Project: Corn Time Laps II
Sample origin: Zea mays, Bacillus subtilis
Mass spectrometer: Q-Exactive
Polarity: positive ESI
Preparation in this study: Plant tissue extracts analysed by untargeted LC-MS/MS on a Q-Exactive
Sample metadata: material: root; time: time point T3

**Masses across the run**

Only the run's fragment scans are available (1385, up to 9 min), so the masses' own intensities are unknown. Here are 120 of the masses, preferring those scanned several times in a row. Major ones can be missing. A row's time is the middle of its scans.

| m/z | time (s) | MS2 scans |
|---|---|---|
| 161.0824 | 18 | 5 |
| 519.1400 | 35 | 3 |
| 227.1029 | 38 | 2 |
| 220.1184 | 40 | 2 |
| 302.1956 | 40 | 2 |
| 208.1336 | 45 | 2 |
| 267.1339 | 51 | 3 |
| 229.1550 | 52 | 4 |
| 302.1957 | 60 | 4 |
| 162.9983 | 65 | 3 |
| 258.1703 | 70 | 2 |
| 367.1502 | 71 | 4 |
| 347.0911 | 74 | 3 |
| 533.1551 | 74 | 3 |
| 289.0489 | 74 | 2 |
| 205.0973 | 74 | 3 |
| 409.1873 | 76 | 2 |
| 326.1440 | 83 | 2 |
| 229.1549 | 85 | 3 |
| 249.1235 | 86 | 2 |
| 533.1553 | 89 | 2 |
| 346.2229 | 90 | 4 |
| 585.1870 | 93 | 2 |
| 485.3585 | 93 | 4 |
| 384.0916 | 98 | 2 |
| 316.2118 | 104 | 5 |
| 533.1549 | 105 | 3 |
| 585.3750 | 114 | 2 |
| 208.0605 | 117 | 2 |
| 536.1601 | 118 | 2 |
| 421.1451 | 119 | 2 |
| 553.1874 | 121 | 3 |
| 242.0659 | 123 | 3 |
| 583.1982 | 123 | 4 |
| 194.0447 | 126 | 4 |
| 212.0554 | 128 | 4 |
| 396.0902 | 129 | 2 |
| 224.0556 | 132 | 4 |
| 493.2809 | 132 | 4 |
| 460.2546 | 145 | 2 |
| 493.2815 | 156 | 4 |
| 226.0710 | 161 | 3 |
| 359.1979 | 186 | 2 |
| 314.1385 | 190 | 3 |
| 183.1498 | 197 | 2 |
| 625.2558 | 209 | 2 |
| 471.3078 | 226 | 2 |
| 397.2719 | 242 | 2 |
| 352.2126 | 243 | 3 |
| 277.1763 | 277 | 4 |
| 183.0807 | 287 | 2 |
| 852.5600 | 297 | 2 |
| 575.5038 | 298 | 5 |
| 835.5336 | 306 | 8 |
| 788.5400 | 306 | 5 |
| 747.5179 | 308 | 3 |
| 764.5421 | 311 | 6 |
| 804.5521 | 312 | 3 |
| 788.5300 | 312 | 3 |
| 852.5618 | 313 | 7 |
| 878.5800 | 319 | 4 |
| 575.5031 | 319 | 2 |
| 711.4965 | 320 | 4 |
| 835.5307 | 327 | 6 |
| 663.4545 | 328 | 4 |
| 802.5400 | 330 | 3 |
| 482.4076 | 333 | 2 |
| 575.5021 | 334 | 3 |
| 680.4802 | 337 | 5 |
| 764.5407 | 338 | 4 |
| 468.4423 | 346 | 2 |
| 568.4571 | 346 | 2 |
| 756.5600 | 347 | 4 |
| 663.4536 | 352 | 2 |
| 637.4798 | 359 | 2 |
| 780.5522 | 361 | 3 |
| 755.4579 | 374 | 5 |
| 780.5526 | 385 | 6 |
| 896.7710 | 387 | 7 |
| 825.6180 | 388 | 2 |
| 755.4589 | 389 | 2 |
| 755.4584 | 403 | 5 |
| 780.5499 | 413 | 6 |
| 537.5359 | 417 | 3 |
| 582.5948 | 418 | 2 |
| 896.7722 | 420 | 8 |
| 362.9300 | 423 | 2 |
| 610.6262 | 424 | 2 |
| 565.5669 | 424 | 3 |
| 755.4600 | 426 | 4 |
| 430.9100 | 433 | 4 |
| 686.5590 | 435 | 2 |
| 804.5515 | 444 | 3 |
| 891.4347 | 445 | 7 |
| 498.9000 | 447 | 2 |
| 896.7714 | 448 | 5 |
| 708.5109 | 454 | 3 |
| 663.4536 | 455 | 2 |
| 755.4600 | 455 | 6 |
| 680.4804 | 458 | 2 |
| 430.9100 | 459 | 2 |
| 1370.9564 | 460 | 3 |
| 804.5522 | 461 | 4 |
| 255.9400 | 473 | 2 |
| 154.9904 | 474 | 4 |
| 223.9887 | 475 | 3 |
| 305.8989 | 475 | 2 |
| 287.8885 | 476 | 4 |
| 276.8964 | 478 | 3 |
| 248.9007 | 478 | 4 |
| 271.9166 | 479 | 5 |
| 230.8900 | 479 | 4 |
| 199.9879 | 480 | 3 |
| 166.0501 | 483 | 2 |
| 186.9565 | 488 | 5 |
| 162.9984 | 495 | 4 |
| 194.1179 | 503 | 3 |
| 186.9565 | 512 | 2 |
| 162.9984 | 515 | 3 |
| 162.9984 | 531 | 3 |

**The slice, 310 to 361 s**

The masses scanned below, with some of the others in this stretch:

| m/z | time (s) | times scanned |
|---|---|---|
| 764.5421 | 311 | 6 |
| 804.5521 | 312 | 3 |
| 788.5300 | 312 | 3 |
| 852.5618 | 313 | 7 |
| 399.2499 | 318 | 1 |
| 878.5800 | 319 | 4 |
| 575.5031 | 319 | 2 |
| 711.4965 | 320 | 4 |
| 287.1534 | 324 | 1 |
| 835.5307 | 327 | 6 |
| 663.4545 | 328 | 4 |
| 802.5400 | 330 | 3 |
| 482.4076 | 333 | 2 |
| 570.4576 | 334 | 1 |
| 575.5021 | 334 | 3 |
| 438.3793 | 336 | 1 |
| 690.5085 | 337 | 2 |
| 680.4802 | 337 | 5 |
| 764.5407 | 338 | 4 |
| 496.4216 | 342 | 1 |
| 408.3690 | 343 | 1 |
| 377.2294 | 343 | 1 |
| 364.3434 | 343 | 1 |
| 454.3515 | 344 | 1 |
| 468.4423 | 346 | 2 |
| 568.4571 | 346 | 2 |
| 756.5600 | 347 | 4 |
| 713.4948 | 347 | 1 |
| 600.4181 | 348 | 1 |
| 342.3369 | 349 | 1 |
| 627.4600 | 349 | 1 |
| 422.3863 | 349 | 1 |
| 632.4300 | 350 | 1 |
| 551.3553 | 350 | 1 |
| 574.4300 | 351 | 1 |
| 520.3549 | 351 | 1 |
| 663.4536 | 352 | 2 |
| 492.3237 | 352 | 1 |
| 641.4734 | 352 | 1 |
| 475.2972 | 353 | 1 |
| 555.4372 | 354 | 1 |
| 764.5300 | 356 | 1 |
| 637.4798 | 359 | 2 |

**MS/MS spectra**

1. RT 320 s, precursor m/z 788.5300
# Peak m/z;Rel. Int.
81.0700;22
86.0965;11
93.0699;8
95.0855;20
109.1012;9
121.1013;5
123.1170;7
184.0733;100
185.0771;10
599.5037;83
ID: Low-mass fragments fit 123.1170 C9H15+, 121.1013 C9H13+, 109.1012 C8H13+, 95.0855 C7H11+, 93.0699 C7H9+, 86.0965 C5H12N+, 81.0700 C6H9+.

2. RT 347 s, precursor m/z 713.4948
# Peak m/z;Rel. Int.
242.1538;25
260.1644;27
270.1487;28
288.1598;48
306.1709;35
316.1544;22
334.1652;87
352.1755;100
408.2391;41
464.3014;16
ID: Tentative formulas, best first: C38H69N2O10+, score 0.15.

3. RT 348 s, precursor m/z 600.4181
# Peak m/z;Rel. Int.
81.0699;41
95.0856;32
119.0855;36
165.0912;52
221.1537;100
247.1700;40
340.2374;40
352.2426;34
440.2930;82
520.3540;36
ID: Low-mass fragments fit 119.0855 C9H11+, 95.0856 C7H11+, 81.0699 C6H9+.

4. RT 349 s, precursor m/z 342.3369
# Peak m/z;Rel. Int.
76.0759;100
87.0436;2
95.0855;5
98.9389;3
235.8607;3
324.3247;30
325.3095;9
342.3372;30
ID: [M+H]+ of C21H43NO2; a weak lead is N-(2-hydroxypropyl)octadecanamide, CCCCCCCCCCCCCCCCCC(=O)NCC(C)O or something close to it. Estimated probability 0.58.
Peak formulas, by exact mass: 76.0759: C3H10NO+; 95.0855: C7H11+; 324.3247: C21H42NO+ loss of H2O; 325.3095: C21H41O2+ loss of NH3; 342.3372: precursor

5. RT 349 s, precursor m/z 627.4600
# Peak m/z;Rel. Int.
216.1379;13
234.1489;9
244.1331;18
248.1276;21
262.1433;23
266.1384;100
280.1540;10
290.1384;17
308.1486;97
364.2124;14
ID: Ion formula probably C37H64NaO6+. Another ion of the same compound would help confirm this. Some main peaks are unassigned, so the spectrum may be mixed.

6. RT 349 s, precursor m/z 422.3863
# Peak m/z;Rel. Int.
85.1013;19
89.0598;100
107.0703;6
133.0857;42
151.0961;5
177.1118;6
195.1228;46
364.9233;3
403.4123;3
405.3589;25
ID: [M+NH4]+ of C23H48O5; a weak lead is 2-[2-[2-(2-pentadecoxyethoxy)ethoxy]ethoxy]ethanol, CCCCCCCCCCCCCCCOCCOCCOCCOCCO or something close to it. Estimated probability 0.51. Class: Organooxygen compounds.
Peak formulas, by exact mass: 85.1013: C6H13+; 107.0703: C4H11O3+; 151.0961: C6H15O4+; 195.1228: C8H19O5+; 405.3589: C23H49O5+ loss of NH3

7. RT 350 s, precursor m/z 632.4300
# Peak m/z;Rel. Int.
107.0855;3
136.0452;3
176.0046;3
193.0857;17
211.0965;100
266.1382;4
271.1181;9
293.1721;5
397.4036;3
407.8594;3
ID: Tentative formulas, best first: C32H62N3O7S+, score 0.26.

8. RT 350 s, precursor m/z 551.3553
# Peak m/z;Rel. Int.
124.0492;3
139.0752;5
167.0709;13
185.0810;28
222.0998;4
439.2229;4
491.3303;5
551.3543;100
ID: Ion C29H52NaO8+, likely [M+Na]+ of C29H52O8; structure open. Estimated probability 0.80.
Peak formulas, by exact mass: 139.0752: C8H11O2+; 167.0709: C9H11O3+; 185.0810: C9H13O4+; 551.3543: precursor

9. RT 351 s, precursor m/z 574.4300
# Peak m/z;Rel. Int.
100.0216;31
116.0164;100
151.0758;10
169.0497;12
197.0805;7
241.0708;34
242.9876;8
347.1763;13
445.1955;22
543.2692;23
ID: Ion C31H60NO8+, likely [M+NH4]+ of C31H56O8; structure open. Some main peaks are unassigned, so the spectrum may be mixed.

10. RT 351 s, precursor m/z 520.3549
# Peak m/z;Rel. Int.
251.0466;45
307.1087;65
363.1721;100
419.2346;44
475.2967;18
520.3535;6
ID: Tentatively bis(2,4-ditert-butylphenyl) ethyl phosphate, CCOP(=O)(Oc1ccc(C(C)(C)C)cc1C(C)(C)C)Oc1ccc(C(C)(C)C)cc1C(C)(C)C (C30H47O4P, [M+NH4]+). Estimated probability 0.65.
Chance of each structure for C30H47O4P [M+NH4]+: bis(2,4-ditert-butylphenyl) ethyl phosphate, CCOP(=O)(Oc1ccc(C(C)(C)C)cc1C(C)(C)C)Oc1ccc(C(C)(C)C)cc1C(C)(C)C, p=0.65; other, p=0.35
Peak formulas, by exact mass: 251.0466: C12H12O4P+; 307.1087: C16H20O4P+; 363.1721: C20H28O4P+; 419.2346: C24H36O4P+; 475.2967: C28H44O4P+ loss of C2H7N; 520.3535: precursor

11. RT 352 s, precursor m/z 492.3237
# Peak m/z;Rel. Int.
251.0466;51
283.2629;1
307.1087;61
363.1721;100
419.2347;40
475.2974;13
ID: Tentatively bis(2,4-ditert-butylphenyl) hydrogen phosphate, CC(C)(C)c1ccc(OP(=O)(O)Oc2ccc(C(C)(C)C)cc2C(C)(C)C)c(C(C)(C)C)c1 (C28H43O4P, [M+NH4]+). Estimated probability 0.64. Class: Organic phosphoric acids and derivatives.
Chance of each structure for C28H43O4P [M+NH4]+: bis(2,4-ditert-butylphenyl) hydrogen phosphate, CC(C)(C)c1ccc(OP(=O)(O)Oc2ccc(C(C)(C)C)cc2C(C)(C)C)c(C(C)(C)C)c1, p=0.64; bis(2,6-ditert-butylphenyl) hydrogen phosphate, CC(C)(C)c1cccc(C(C)(C)C)c1OP(=O)(O)Oc1c(C(C)(C)C)cccc1C(C)(C)C, p=0.04; bis(3,5-ditert-butylphenyl) hydrogen phosphate, CC(C)(C)c1cc(OP(=O)(O)Oc2cc(C(C)(C)C)cc(C(C)(C)C)c2)cc(C(C)(C)C)c1, p=0.03; other, p=0.29
Peak formulas, by exact mass: 251.0466: C12H12O4P+; 307.1087: C16H20O4P+; 363.1721: C20H28O4P+; 419.2347: C24H36O4P+ loss of C4H11N; 475.2974: C28H44O4P+ loss of NH3

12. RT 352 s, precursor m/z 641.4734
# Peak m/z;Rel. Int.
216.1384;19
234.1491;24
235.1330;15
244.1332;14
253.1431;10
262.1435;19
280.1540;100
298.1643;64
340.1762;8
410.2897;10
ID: Ion formula probably C35H65N2O8+. Estimated probability 0.67.
Peak formulas, by exact mass: 216.1384: C14H18NO+; 234.1491: C14H20NO2+; 235.1330: C14H19O3+; 244.1332: C15H18NO2+; 253.1431: C14H21O4+; 262.1435: C15H20NO3+; 280.1540: C15H22NO4+; 298.1643: C15H24NO5+; 340.1762: C17H26NO6+; 410.2897: C23H40NO5+

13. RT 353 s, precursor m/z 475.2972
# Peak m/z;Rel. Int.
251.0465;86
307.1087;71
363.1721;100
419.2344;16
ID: Elutes with scan 11, and the two masses fit one molecule, C28H43O4P, as [M+NH4]+ there and [M+H]+ here. Tentatively bis(2,4-ditert-butylphenyl) hydrogen phosphate, CC(C)(C)c1ccc(OP(=O)(O)Oc2ccc(C(C)(C)C)cc2C(C)(C)C)c(C(C)(C)C)c1 (C28H43O4P, [M+H]+). Estimated probability 0.59. Class: Organic phosphoric acids and derivatives.
Chance of each structure for C28H43O4P [M+H]+: bis(2,4-ditert-butylphenyl) hydrogen phosphate, CC(C)(C)c1ccc(OP(=O)(O)Oc2ccc(C(C)(C)C)cc2C(C)(C)C)c(C(C)(C)C)c1, p=0.59; other, p=0.41
Peak formulas, by exact mass: 251.0465: C12H12O4P+; 307.1087: C16H20O4P+; 363.1721: C20H28O4P+; 419.2344: C24H36O4P+ loss of C4H8

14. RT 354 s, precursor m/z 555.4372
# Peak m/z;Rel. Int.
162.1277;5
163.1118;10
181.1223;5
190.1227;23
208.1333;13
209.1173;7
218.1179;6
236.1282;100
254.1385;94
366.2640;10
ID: Ion formula probably C31H59N2O6+. Estimated probability 0.57.
Peak formulas, by exact mass: 162.1277: C11H16N+; 163.1118: C11H15O+; 181.1223: C11H17O2+; 190.1227: C12H16NO+; 208.1333: C12H18NO2+; 209.1173: C12H17O3+; 218.1179: C13H16NO2+; 236.1282: C13H18NO3+; 254.1385: C13H20NO4+; 366.2640: C21H36NO4+

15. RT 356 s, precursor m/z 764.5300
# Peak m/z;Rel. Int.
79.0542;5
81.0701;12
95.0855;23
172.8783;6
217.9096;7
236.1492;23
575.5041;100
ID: Low-mass fragments fit 95.0855 C7H11+, 81.0701 C6H9+, 79.0542 C6H7+.

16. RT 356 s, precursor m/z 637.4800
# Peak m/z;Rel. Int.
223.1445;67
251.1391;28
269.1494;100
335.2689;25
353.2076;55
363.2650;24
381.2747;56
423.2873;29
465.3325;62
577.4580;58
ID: Ion C36H65N2O7+, likely [M+H]+ of C36H64N2O7; structure open. Another ion of the same compound would help confirm this. Estimated probability 0.77.
Peak formulas, by exact mass: 223.1445: C12H19N2O2+; 251.1391: C13H19N2O3+; 269.1494: C13H21N2O4+; 335.2689: C20H35N2O2+; 353.2076: C18H29N2O5+; 363.2650: C21H35N2O3+; 381.2747: C21H37N2O4+; 423.2873: C23H39N2O5+; 465.3325: C26H45N2O5+; 577.4580: C34H61N2O5+ loss of C2H4O2

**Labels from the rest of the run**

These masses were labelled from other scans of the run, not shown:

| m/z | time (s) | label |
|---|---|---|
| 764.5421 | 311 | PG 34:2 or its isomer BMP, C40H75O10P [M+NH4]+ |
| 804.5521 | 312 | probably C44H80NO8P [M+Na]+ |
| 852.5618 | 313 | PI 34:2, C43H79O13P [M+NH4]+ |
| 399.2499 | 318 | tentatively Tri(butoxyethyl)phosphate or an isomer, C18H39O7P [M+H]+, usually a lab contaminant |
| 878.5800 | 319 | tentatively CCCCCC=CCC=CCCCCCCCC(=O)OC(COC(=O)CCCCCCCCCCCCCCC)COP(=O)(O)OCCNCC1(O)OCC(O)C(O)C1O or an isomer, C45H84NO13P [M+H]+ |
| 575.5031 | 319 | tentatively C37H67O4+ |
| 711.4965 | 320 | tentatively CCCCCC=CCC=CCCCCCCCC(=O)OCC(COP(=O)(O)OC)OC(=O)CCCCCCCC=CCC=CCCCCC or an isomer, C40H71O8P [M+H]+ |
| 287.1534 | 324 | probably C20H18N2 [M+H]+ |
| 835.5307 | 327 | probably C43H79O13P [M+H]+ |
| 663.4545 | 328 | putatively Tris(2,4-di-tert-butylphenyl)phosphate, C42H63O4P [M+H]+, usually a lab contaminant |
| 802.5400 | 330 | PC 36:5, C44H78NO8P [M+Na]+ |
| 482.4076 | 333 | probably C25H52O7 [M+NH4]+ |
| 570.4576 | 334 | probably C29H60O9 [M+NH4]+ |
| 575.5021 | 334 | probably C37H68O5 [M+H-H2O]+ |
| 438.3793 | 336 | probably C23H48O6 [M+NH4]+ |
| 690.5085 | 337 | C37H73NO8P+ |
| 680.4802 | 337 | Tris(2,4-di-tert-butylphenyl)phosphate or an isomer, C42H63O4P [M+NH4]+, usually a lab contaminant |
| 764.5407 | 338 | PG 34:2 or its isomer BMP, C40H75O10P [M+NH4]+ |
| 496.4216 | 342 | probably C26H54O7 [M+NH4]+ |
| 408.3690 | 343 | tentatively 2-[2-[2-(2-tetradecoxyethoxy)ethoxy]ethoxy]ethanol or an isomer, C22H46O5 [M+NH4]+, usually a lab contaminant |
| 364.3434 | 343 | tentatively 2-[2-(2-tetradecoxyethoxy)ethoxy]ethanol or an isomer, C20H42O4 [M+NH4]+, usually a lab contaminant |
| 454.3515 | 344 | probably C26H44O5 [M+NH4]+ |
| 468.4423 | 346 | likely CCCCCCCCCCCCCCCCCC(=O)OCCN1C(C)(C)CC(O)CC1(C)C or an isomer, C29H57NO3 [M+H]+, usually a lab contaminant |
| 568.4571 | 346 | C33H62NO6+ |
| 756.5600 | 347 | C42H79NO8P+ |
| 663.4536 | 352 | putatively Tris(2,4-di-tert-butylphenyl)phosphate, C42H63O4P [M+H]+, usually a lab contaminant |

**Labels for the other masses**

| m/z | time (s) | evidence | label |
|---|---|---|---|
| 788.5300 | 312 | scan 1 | unassigned |
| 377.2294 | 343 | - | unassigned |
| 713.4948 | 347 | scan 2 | unassigned |
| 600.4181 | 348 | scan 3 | unassigned |
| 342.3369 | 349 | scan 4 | tentatively N-(2-hydroxypropyl)octadecanamide or an isomer, C21H43NO2 [M+H]+ |
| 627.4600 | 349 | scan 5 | tentatively C37H64NaO6+ (the spectrum may be mixed) |
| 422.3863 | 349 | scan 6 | tentatively 2-[2-[2-(2-pentadecoxyethoxy)ethoxy]ethoxy]ethanol or an isomer, C23H48O5 [M+NH4]+, usually a lab contaminant |
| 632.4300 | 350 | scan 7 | unassigned |
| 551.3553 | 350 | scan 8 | probably C29H52O8 [M+Na]+ |
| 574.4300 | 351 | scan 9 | probably C31H56O8 [M+NH4]+ (the spectrum may be mixed) |
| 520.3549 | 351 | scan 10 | tentatively bis(2,4-ditert-butylphenyl) ethyl phosphate, C30H47O4P [M+NH4]+, usually a lab contaminant |
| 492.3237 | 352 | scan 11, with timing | probably [M+NH4]+ of the molecule that gives 475.2972 (C28H43O4P), usually a lab contaminant |
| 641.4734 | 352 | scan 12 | tentatively C35H65N2O8+ |
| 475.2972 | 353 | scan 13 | tentatively bis(2,4-ditert-butylphenyl) hydrogen phosphate, C28H43O4P [M+H]+, usually a lab contaminant |
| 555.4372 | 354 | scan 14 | tentatively C31H59N2O6+ |
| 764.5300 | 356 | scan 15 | unassigned |
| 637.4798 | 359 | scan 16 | probably C36H64N2O7 [M+H]+ |

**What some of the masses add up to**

- At 353 s, 2 masses probably come from one molecule, tentatively bis(2,4-ditert-butylphenyl) hydrogen phosphate (C28H43O4P), usually a lab contaminant: 475.2972 [M+H]+ and 492.3237 [M+NH4]+.